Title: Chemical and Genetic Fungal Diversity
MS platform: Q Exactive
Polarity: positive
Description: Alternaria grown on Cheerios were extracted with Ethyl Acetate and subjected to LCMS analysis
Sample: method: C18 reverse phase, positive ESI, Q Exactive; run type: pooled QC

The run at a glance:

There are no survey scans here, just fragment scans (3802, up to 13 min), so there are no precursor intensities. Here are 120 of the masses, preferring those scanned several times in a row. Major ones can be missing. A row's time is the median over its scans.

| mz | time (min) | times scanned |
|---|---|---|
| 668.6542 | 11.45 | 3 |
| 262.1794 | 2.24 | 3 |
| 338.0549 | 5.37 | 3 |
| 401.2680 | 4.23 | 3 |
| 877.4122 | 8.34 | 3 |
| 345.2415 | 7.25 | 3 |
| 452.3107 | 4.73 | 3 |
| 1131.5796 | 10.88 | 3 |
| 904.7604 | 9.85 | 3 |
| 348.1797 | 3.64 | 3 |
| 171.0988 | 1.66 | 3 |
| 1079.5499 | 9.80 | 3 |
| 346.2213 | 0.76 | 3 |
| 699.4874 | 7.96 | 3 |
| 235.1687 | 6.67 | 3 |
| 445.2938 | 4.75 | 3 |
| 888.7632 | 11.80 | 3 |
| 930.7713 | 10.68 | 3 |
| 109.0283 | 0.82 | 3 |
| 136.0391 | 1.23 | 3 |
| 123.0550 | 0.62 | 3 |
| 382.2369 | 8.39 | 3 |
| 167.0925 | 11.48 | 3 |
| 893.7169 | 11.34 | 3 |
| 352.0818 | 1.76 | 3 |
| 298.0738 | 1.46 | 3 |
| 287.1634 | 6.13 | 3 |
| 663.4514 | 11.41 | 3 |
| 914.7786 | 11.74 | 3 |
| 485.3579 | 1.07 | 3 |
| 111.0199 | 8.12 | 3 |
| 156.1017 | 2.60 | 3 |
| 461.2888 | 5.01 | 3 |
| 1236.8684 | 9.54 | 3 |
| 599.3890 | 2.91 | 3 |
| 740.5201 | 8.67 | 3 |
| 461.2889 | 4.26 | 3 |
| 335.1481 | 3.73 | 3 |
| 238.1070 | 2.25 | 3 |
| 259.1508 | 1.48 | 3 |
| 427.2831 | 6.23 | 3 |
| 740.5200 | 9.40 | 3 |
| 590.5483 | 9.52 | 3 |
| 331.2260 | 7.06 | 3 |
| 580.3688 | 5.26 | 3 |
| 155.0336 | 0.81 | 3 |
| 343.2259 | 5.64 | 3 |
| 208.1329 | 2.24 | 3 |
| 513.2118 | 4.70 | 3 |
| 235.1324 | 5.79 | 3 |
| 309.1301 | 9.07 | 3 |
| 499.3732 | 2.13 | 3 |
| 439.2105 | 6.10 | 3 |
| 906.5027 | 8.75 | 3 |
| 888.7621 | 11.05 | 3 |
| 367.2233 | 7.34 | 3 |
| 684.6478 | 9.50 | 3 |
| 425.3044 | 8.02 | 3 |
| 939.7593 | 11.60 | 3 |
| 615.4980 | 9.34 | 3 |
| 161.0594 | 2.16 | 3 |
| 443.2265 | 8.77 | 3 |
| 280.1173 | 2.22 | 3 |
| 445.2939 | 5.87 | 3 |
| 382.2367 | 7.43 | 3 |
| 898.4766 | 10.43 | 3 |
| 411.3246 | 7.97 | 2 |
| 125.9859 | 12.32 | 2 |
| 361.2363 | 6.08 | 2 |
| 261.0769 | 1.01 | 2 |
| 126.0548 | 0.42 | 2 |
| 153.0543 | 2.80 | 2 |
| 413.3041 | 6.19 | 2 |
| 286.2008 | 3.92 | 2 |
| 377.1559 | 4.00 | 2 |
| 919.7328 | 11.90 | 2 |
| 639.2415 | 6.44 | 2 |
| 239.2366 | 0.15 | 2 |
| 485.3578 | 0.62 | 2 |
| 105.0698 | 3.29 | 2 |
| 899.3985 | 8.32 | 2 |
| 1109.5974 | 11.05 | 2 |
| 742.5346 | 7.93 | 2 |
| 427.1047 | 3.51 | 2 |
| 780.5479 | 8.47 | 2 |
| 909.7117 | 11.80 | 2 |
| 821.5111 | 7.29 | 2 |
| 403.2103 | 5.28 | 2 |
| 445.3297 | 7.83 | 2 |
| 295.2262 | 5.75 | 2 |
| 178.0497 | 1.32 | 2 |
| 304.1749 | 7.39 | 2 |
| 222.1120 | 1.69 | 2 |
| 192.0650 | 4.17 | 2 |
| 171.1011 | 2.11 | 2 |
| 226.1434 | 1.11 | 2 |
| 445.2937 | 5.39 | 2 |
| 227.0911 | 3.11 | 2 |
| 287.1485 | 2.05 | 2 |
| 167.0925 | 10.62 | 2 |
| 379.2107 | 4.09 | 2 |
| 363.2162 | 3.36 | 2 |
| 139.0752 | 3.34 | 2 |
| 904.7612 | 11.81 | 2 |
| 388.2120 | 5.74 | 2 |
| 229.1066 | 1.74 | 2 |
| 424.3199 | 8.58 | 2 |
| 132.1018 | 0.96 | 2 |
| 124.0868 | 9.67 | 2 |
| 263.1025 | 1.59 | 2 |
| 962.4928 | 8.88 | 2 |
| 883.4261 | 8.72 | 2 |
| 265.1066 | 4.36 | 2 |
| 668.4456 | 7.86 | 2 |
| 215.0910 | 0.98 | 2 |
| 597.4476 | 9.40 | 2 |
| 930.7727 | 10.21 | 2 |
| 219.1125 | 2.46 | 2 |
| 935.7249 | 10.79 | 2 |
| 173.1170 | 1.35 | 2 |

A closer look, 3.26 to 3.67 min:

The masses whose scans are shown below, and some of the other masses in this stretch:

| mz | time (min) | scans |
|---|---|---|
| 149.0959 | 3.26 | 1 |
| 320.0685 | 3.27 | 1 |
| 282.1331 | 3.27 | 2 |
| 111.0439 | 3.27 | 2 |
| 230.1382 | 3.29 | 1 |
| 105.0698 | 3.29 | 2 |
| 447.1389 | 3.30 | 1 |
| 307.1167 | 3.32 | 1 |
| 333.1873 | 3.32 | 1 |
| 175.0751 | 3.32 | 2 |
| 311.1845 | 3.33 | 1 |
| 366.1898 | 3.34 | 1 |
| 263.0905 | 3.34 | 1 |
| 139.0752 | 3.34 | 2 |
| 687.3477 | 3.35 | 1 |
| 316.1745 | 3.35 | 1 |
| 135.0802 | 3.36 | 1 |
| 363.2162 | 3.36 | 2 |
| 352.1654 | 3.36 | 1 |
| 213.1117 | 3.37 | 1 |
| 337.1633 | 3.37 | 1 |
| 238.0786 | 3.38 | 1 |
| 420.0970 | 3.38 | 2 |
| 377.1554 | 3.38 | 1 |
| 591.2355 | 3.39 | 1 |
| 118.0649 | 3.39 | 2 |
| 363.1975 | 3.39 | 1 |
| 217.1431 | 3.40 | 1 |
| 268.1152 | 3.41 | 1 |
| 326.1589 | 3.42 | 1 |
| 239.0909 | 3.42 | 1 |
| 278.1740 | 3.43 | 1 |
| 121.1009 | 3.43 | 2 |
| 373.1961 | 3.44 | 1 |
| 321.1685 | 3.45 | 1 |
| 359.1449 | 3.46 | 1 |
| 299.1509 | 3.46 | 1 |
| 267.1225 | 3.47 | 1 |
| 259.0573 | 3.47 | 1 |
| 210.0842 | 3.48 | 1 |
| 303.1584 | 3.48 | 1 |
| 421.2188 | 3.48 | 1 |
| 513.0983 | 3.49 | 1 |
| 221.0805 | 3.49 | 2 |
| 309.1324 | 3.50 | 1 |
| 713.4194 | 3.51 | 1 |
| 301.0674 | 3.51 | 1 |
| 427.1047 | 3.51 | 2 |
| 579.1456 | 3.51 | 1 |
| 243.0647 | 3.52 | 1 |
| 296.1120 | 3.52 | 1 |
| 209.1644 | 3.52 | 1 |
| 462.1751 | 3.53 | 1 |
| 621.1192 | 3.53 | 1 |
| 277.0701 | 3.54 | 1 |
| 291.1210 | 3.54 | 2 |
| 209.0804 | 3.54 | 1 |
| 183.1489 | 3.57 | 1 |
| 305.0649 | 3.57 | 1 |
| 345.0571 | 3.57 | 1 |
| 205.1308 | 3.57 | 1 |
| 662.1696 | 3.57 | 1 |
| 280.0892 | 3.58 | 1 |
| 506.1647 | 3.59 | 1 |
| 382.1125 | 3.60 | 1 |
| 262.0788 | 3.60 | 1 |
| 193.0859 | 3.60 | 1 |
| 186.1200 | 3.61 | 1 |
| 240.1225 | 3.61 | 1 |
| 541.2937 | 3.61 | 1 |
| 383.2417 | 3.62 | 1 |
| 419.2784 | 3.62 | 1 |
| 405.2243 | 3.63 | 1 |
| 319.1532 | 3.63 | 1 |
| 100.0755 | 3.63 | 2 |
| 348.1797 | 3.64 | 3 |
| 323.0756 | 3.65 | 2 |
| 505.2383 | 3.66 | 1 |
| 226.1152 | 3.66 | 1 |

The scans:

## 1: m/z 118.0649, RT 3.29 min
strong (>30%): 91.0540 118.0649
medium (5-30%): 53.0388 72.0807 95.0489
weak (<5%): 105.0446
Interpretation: Peaks explained: 91.0540 C7H7+, 53.0388 C4H5+. Ion formula C8H8N+; adduct and structure open.

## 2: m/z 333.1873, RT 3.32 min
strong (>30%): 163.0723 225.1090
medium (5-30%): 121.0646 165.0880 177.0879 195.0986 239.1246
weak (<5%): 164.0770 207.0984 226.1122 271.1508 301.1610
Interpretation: Fragments: 239.1246 C9H15N6O2+, 177.0879 C7H9N6+, 165.0880 C6H9N6+, 163.0723 C6H7N6+, 121.0646 C8H9O+. Ion C12H25N6O5+, likely [M+H]+ of C12H24N6O5; structure open.
Possible structures for C12H24N6O5 [M+H]+ (probability): COCN(COC)c1nc(NCO)nc(N(COC)COC)n1, p=0.47; COCNc1nc(N(CO)COC)nc(N(COC)COC)n1, p=0.30; something else, p=0.23

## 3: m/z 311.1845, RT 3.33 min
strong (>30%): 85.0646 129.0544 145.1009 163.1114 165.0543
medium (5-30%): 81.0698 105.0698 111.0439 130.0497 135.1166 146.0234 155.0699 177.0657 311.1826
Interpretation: Assigned product ions: 165.0543 C9H9O3+, 129.0544 C6H9O3+, 85.0646 C5H9O+. Tentative composition C17H27O5+.

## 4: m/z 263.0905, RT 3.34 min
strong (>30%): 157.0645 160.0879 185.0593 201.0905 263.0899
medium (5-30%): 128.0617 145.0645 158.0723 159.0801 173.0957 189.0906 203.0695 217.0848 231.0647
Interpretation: Fragments: 201.0905 C13H13O2+, 185.0593 C12H9O2+, 159.0801 C11H11O+, 157.0645 C11H9O+. Ion formula C14H15O5+; adduct and structure open.
Possible structures for C14H14O5 [M+H]+ (probability): COc1cc(C)c2c(c1)C1OC(=O)CC1(C)OC2=O, p=0.06; COC(=O)C12CC(=O)OC1c1cc(OC)ccc1C2, p=0.05; CC=C1C(=O)OC23C=CC4C(OC)=COC(OC12)C43 (in silico), p=0.05; COC(=O)C1=CC2C=C(C)C1C1(CCC(=O)O1)C2=O, p=0.03; something else, p=0.81

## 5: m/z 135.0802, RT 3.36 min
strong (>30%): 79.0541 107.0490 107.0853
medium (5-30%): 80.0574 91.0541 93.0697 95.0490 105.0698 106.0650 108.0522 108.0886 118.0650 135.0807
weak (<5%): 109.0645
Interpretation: Ion formula C9H11O+; adduct and structure open.

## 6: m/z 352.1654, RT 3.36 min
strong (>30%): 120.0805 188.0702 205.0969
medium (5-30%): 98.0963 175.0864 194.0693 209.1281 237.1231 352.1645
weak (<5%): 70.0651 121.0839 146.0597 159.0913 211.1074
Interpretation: Assigned product ions: 205.0969 C11H13N2O2+, 188.0702 C11H10NO2+, 175.0864 C10H11N2O+, 159.0913 C10H11N2+, 146.0597 C9H8NO+, 120.0805 C8H10N+. Level 3: C20H21N3O3 | [M+H]+ | H-phe-trp-oh or isomer | NC(Cc1ccccc1)C(=O)NC(Cc1c[nH]c2ccccc12)C(=O)O

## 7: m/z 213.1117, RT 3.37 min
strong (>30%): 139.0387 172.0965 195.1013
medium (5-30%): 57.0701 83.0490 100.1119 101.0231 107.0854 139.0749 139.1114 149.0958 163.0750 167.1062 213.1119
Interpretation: Ion C11H17O4+, likely [M+H]+ of C11H16O4; structure open.

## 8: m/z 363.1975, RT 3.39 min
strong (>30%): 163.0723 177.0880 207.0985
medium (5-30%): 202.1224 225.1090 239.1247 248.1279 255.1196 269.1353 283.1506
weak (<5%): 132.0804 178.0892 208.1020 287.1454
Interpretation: Ion C13H27N6O6+, likely [M+H]+ of C13H26N6O6; structure open.
Possible structures for C13H26N6O6 [M+H]+ (probability): COCN(CO)c1nc(N(CO)COC)nc(N(COC)COC)n1, p=0.46; COCN(COC)c1nc(N(CO)CO)nc(N(COC)COC)n1, p=0.23; something else, p=0.31

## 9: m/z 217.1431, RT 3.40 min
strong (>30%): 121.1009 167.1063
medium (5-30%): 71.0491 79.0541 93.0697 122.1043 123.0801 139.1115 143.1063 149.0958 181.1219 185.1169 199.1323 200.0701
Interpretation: Ion C11H21O4+, likely [M+H]+ of C11H20O4; structure open.

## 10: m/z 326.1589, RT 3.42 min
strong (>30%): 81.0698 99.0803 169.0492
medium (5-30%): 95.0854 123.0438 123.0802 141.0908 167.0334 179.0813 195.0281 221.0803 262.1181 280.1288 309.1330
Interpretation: Peaks explained: 169.0492 C8H9O4+, 99.0803 C6H11O+, 81.0698 C6H9+. Ion formula C16H24NO6+; adduct and structure open.

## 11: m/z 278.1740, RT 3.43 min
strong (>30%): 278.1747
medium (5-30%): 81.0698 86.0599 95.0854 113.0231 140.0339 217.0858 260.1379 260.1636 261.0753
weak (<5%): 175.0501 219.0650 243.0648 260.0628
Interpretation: Ion formula C16H24NO3+; adduct and structure open.

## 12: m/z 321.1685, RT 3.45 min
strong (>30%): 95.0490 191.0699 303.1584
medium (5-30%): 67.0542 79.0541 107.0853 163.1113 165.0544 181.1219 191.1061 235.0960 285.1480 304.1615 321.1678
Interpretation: Ion C18H25O5+, likely [M+H]+ of C18H24O5; structure open.

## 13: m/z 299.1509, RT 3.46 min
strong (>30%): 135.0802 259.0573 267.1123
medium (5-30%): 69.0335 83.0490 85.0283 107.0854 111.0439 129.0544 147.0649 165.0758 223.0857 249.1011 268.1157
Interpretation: Fragments with one fitting formula: 135.0802 C9H11O+, 111.0439 C6H7O2+, 107.0854 C8H11+, 83.0490 C5H7O+, 69.0335 C4H5O+.

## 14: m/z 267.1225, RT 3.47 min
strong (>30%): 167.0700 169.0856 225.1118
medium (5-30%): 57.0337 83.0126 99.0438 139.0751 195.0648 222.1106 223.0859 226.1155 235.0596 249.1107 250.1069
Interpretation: Ion formula C14H19O5+; adduct and structure open.

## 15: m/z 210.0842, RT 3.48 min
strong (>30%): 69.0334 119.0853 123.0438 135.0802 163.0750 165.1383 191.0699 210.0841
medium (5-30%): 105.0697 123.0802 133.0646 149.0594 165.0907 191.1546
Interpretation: Fragments with one fitting formula: 69.0334 C4H5O+.

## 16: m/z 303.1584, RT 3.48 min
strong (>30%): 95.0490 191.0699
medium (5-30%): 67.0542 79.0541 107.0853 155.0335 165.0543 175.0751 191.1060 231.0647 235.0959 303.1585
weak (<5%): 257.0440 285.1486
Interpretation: Ion formula C18H23O4+; adduct and structure open.

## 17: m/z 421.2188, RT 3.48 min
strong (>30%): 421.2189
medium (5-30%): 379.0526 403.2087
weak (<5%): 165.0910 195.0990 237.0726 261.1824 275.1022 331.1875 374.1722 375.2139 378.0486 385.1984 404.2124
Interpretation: Ion C21H34NaO7+, likely [M+Na]+ of C21H34O7; structure open.

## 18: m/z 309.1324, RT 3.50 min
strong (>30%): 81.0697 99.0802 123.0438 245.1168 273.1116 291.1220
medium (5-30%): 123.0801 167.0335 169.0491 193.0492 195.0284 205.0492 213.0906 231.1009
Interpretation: Fragment formulas: 291.1220 C16H19O5+, 273.1116 C16H17O4+, 99.0802 C6H11O+, 81.0697 C6H9+. [M+H]+ of C16H20O6; best candidate, uncertain: 11-Hydroxycurvularin, CC1CCCC(O)CC(=O)c2c(O)cc(O)cc2CC(=O)O1.
Possible structures for C16H20O6 [M+H]+ (probability): 11-Hydroxycurvularin, CC1CCCC(O)CC(=O)c2c(O)cc(O)cc2CC(=O)O1, p=0.64; Curvulone C, CC1CCCC(CC(=O)c2c(O)cc(O)cc2CC(=O)O)O1, p=0.09; Sumalactone D, CC(O)C1CCCCC(=O)c2c(O)cc(O)cc2CC(=O)O1, p=0.04; something else, p=0.23

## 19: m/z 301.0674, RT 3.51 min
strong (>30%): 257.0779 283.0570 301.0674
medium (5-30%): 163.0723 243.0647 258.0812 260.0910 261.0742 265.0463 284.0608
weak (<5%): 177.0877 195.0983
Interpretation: Fragments: 283.0570 C14H12NaO5+, 261.0742 C14H13O5+, 257.0779 C13H14NaO4+, 243.0647 C14H11O4+. Ion C14H14NaO6+, likely [M+Na]+ of C14H14O6; structure open.
Possible structures for C14H14O6 [M+Na]+ (probability): Alternarienonic acid, COc1cc(O)c(C(=O)O)c(C2=C(C)CC(O)C2=O)c1, p=0.12; COc1cc(O)c2c(c1)C(C(=O)O)=C(C)CC(O)C2=O, p=0.03; something else, p=0.85

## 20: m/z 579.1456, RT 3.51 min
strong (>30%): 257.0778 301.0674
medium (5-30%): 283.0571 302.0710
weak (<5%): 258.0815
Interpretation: Comes out with scan 19, and the two masses fit one molecule, C14H14O6, as [M+Na]+ there and [2M+Na]+ here. So this ion is probably C28H28NaO12+.

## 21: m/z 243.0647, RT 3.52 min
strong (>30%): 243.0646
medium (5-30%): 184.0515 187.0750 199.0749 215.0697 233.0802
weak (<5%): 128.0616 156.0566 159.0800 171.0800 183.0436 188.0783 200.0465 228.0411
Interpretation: Ion formula C14H11O4+; adduct and structure open. Possibly formed in the source.

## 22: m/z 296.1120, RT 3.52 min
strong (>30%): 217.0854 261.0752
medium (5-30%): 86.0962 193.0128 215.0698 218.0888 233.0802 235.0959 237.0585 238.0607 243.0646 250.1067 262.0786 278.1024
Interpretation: Comes out with scan 19, and the two masses fit one molecule, C14H14O6, as [M+Na]+ there and [M+NH4]+ here. That would make the ion C14H18NO6+.

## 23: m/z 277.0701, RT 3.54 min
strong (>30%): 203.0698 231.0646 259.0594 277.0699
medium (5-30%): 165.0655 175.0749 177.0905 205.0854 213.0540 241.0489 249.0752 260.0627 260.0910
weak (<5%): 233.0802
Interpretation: Assigned product ions: 259.0594 C14H11O5+, 241.0489 C14H9O4+, 231.0646 C13H11O4+, 213.0540 C13H9O3+, 203.0698 C12H11O3+, 175.0749 C11H11O2+. Ion C14H13O6+, likely [M+H]+ of C14H12O6; structure open.

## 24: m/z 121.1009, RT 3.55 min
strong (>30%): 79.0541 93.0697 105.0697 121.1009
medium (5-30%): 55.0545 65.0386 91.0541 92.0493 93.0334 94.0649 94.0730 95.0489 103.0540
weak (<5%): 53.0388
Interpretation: Ion formula C9H13+; adduct and structure open.

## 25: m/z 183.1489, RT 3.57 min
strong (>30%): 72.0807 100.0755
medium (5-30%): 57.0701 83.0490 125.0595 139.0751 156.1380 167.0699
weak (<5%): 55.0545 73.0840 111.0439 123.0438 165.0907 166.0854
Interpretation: Fragment formulas: 100.0755 C5H10NO+, 72.0807 C4H10N+, 57.0701 C4H9+. Ion formula C10H19N2O+; adduct and structure open.

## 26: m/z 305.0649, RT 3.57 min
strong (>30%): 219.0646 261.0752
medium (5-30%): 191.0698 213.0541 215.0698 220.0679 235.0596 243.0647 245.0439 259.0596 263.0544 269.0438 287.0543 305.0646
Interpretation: Peaks explained: 261.0752 C14H13O5+, 219.0646 C12H11O4+, 213.0541 C13H9O3+. Ion formula C15H13O7+; adduct and structure open.

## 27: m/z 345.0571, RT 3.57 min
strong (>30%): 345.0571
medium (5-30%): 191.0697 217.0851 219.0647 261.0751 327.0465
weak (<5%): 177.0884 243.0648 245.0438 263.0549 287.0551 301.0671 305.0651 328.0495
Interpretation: Ion C15H14NaO8+, likely [M+Na]+ of C15H14O8; structure open.
Possible structures for C15H14O8 [M+Na]+ (probability): COc1cc(O)c(C(=O)O)c(C2=CC(=O)OC2(C)CC(=O)O)c1, p=0.27; Altenuic acid IV, COc1cc(O)c(C(=O)O)c(C(=CC(=O)O)C(C)=CC(=O)O)c1, p=0.12; COc1cc(O)c2c(c1)C(=CC(=O)O)C(C)(CC(=O)O)OC2=O, p=0.03; something else, p=0.58

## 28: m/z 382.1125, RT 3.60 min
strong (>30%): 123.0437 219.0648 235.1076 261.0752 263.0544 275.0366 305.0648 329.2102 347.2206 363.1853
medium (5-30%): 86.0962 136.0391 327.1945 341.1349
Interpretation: Ion formula C17H20NO9+; adduct and structure open.

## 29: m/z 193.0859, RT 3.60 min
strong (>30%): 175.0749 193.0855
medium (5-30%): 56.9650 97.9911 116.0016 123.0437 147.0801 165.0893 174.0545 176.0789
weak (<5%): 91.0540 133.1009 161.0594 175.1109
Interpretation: Ion C11H13O3+, likely [M+H]+ of C11H12O3; structure open.

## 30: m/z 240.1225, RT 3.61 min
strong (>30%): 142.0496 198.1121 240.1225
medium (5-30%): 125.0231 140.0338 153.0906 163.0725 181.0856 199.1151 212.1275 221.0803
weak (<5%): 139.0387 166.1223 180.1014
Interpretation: Ion C12H18NO4+, likely [M+H]+ of C12H17NO4; structure open.
Possible structures for C12H17NO4 [M+H]+ (probability): Dihydroisoflavipucine, Cc1cc2c(c(=O)[nH]1)OC(C(O)CC(C)C)O2, p=0.11; something else, p=0.89

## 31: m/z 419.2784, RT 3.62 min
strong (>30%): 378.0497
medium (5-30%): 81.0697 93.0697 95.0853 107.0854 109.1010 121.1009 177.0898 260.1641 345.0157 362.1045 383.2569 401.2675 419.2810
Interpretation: Ion formula C25H39O5+; adduct and structure open.

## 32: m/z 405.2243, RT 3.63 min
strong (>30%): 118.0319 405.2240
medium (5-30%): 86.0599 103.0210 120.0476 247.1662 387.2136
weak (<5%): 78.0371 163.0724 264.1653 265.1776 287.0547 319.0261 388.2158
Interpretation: Fragment formulas: 387.2136 C21H32NaO5+, 247.1662 C14H24NaO2+. Ion C21H34NaO6+, likely [M+Na]+ of C21H34O6; structure open.

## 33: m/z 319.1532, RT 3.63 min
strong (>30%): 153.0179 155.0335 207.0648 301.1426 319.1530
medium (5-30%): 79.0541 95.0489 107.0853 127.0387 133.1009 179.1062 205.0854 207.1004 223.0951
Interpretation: Peaks explained: 301.1426 C18H21O4+, 153.0179 C7H5O4+. Ion formula C18H23O5+; adduct and structure open.

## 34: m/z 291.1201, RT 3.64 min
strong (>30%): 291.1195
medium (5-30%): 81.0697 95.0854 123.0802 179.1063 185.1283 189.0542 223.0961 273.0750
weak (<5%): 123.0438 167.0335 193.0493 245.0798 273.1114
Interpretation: Appears at about the same time as scan 18, and the two masses fit one molecule, C16H20O6, as [M+H]+ there and [M+H-H2O]+ here. Going by this scan only: Tentative composition C14H20NaO5+. This scan alone may not settle the call.

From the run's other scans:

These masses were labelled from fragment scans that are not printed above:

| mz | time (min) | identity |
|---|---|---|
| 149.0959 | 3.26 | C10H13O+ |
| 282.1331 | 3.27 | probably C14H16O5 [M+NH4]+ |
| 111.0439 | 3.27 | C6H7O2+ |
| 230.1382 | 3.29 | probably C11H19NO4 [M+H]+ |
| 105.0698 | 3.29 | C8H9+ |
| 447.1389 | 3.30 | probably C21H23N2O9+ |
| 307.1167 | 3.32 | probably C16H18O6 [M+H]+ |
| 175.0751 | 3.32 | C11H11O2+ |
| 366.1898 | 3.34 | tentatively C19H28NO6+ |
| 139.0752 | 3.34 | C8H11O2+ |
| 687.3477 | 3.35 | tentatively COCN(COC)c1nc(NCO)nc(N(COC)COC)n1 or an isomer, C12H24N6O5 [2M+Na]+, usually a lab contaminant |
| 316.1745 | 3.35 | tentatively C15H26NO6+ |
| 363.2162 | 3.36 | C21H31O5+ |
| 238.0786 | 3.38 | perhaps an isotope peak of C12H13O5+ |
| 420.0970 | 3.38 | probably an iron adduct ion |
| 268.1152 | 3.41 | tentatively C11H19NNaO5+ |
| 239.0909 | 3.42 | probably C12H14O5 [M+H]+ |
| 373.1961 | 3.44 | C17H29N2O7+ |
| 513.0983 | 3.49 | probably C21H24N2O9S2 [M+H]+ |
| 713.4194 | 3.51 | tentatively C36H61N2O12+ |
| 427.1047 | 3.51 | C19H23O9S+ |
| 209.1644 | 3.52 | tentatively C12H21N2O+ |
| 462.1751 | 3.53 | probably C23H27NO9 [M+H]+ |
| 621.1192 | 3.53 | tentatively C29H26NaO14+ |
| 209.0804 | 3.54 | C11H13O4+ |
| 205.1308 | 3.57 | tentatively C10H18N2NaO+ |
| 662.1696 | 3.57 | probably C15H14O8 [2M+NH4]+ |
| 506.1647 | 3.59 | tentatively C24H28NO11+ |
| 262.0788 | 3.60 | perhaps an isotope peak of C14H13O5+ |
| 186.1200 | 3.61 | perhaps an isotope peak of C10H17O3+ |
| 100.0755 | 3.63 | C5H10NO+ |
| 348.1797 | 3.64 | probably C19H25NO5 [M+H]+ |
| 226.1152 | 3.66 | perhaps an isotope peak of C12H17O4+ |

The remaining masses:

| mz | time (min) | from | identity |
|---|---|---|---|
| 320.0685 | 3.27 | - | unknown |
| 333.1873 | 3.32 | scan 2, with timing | probably [M+H]+ of the molecule that gives 687.3477 (tentatively COCN(COC)c1nc(NCO)nc(N(COC)COC)n1 or an isomer), usually a lab contaminant |
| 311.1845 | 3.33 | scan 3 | tentatively C17H27O5+ |
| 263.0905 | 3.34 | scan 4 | C14H15O5+ |
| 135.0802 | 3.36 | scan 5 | C9H11O+ |
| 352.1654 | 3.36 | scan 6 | tentatively H-phe-trp-oh or an isomer, C20H21N3O3 [M+H]+ |
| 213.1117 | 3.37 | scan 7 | probably C11H16O4 [M+H]+ |
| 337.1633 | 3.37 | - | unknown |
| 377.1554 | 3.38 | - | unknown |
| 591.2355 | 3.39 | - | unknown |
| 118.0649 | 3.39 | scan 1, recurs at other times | C8H8N+ (perhaps background, or a peak's tail) |
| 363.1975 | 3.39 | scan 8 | probably C13H26N6O6 [M+H]+ |
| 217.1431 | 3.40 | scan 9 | probably C11H20O4 [M+H]+ |
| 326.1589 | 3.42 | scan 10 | C16H24NO6+ |
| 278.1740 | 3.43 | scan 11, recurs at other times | C16H24NO3+ (perhaps background, or a peak's tail) |
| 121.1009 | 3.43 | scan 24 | C9H13+ |
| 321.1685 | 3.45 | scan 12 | probably C18H24O5 [M+H]+ |
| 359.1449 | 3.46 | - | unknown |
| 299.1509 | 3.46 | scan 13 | unknown |
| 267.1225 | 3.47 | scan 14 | C14H19O5+ |
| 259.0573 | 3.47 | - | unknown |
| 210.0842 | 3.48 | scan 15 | unknown |
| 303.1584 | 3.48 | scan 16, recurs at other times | C18H23O4+ (perhaps background, or a peak's tail) |
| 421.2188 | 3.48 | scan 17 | probably C21H34O7 [M+Na]+ |
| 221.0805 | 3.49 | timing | probably [M+H-H2O]+ of the molecule that gives 239.0909 (C12H14O5) |
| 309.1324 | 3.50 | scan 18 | tentatively 11-Hydroxycurvularin, C16H20O6 [M+H]+ |
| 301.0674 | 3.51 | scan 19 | probably C14H14O6 [M+Na]+ |
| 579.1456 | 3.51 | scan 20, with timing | probably [2M+Na]+ of the molecule that gives 301.0674 (C14H14O6) |
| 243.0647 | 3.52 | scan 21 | C14H11O4+ |
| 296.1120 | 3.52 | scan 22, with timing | probably [M+NH4]+ of the molecule that gives 301.0674 (C14H14O6) |
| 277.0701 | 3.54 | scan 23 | probably C14H12O6 [M+H]+ |
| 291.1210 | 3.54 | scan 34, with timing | tentatively C14H20NaO5+, though it may just be [M+H-H2O]+ of the molecule that gives 309.1324 (tentatively 11-Hydroxycurvularin) |
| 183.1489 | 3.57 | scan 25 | C10H19N2O+ |
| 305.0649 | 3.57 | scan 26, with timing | probably [M+H-H2O]+ of the molecule that gives 345.0571 (C15H14O8) |
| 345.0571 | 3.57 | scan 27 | probably C15H14O8 [M+Na]+ |
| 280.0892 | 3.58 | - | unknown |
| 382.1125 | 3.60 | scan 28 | C17H20NO9+ |
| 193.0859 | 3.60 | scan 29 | probably C11H12O3 [M+H]+ |
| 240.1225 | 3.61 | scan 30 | probably C12H17NO4 [M+H]+ |
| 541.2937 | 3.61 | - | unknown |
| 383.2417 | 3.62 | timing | probably [M+H]+ of the molecule that gives 405.2243 (C21H34O6) |
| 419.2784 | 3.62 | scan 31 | probably C25H39O5+ |
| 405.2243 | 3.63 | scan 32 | probably C21H34O6 [M+Na]+ |
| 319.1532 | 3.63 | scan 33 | C18H23O5+ |
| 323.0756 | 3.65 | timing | probably [M+H]+ of the molecule that gives 345.0571 (C15H14O8) |
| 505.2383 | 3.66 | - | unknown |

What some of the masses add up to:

- At 3.35 min, 2 masses probably come from one molecule, tentatively COCN(COC)c1nc(NCO)nc(N(COC)COC)n1 or an isomer (C12H24N6O5), usually a lab contaminant: 687.3477 [2M+Na]+ and 333.1873 [M+H]+.
- At 3.42 min, 2 masses probably come from one molecule, C12H14O5: 239.0909 [M+H]+ and 221.0805 [M+H-H2O]+.
- At 3.51 min, 3 masses probably come from one molecule, C14H14O6: 301.0674 [M+Na]+, 296.1120 [M+NH4]+ and 579.1456 [2M+Na]+.
- At 3.57 min, 3 masses probably come from one molecule, C15H14O8: 345.0571 [M+Na]+, 323.0756 [M+H]+ and 305.0649 [M+H-H2O]+.
- At 3.63 min, 2 masses probably come from one molecule, C21H34O6: 405.2243 [M+Na]+ and 383.2417 [M+H]+.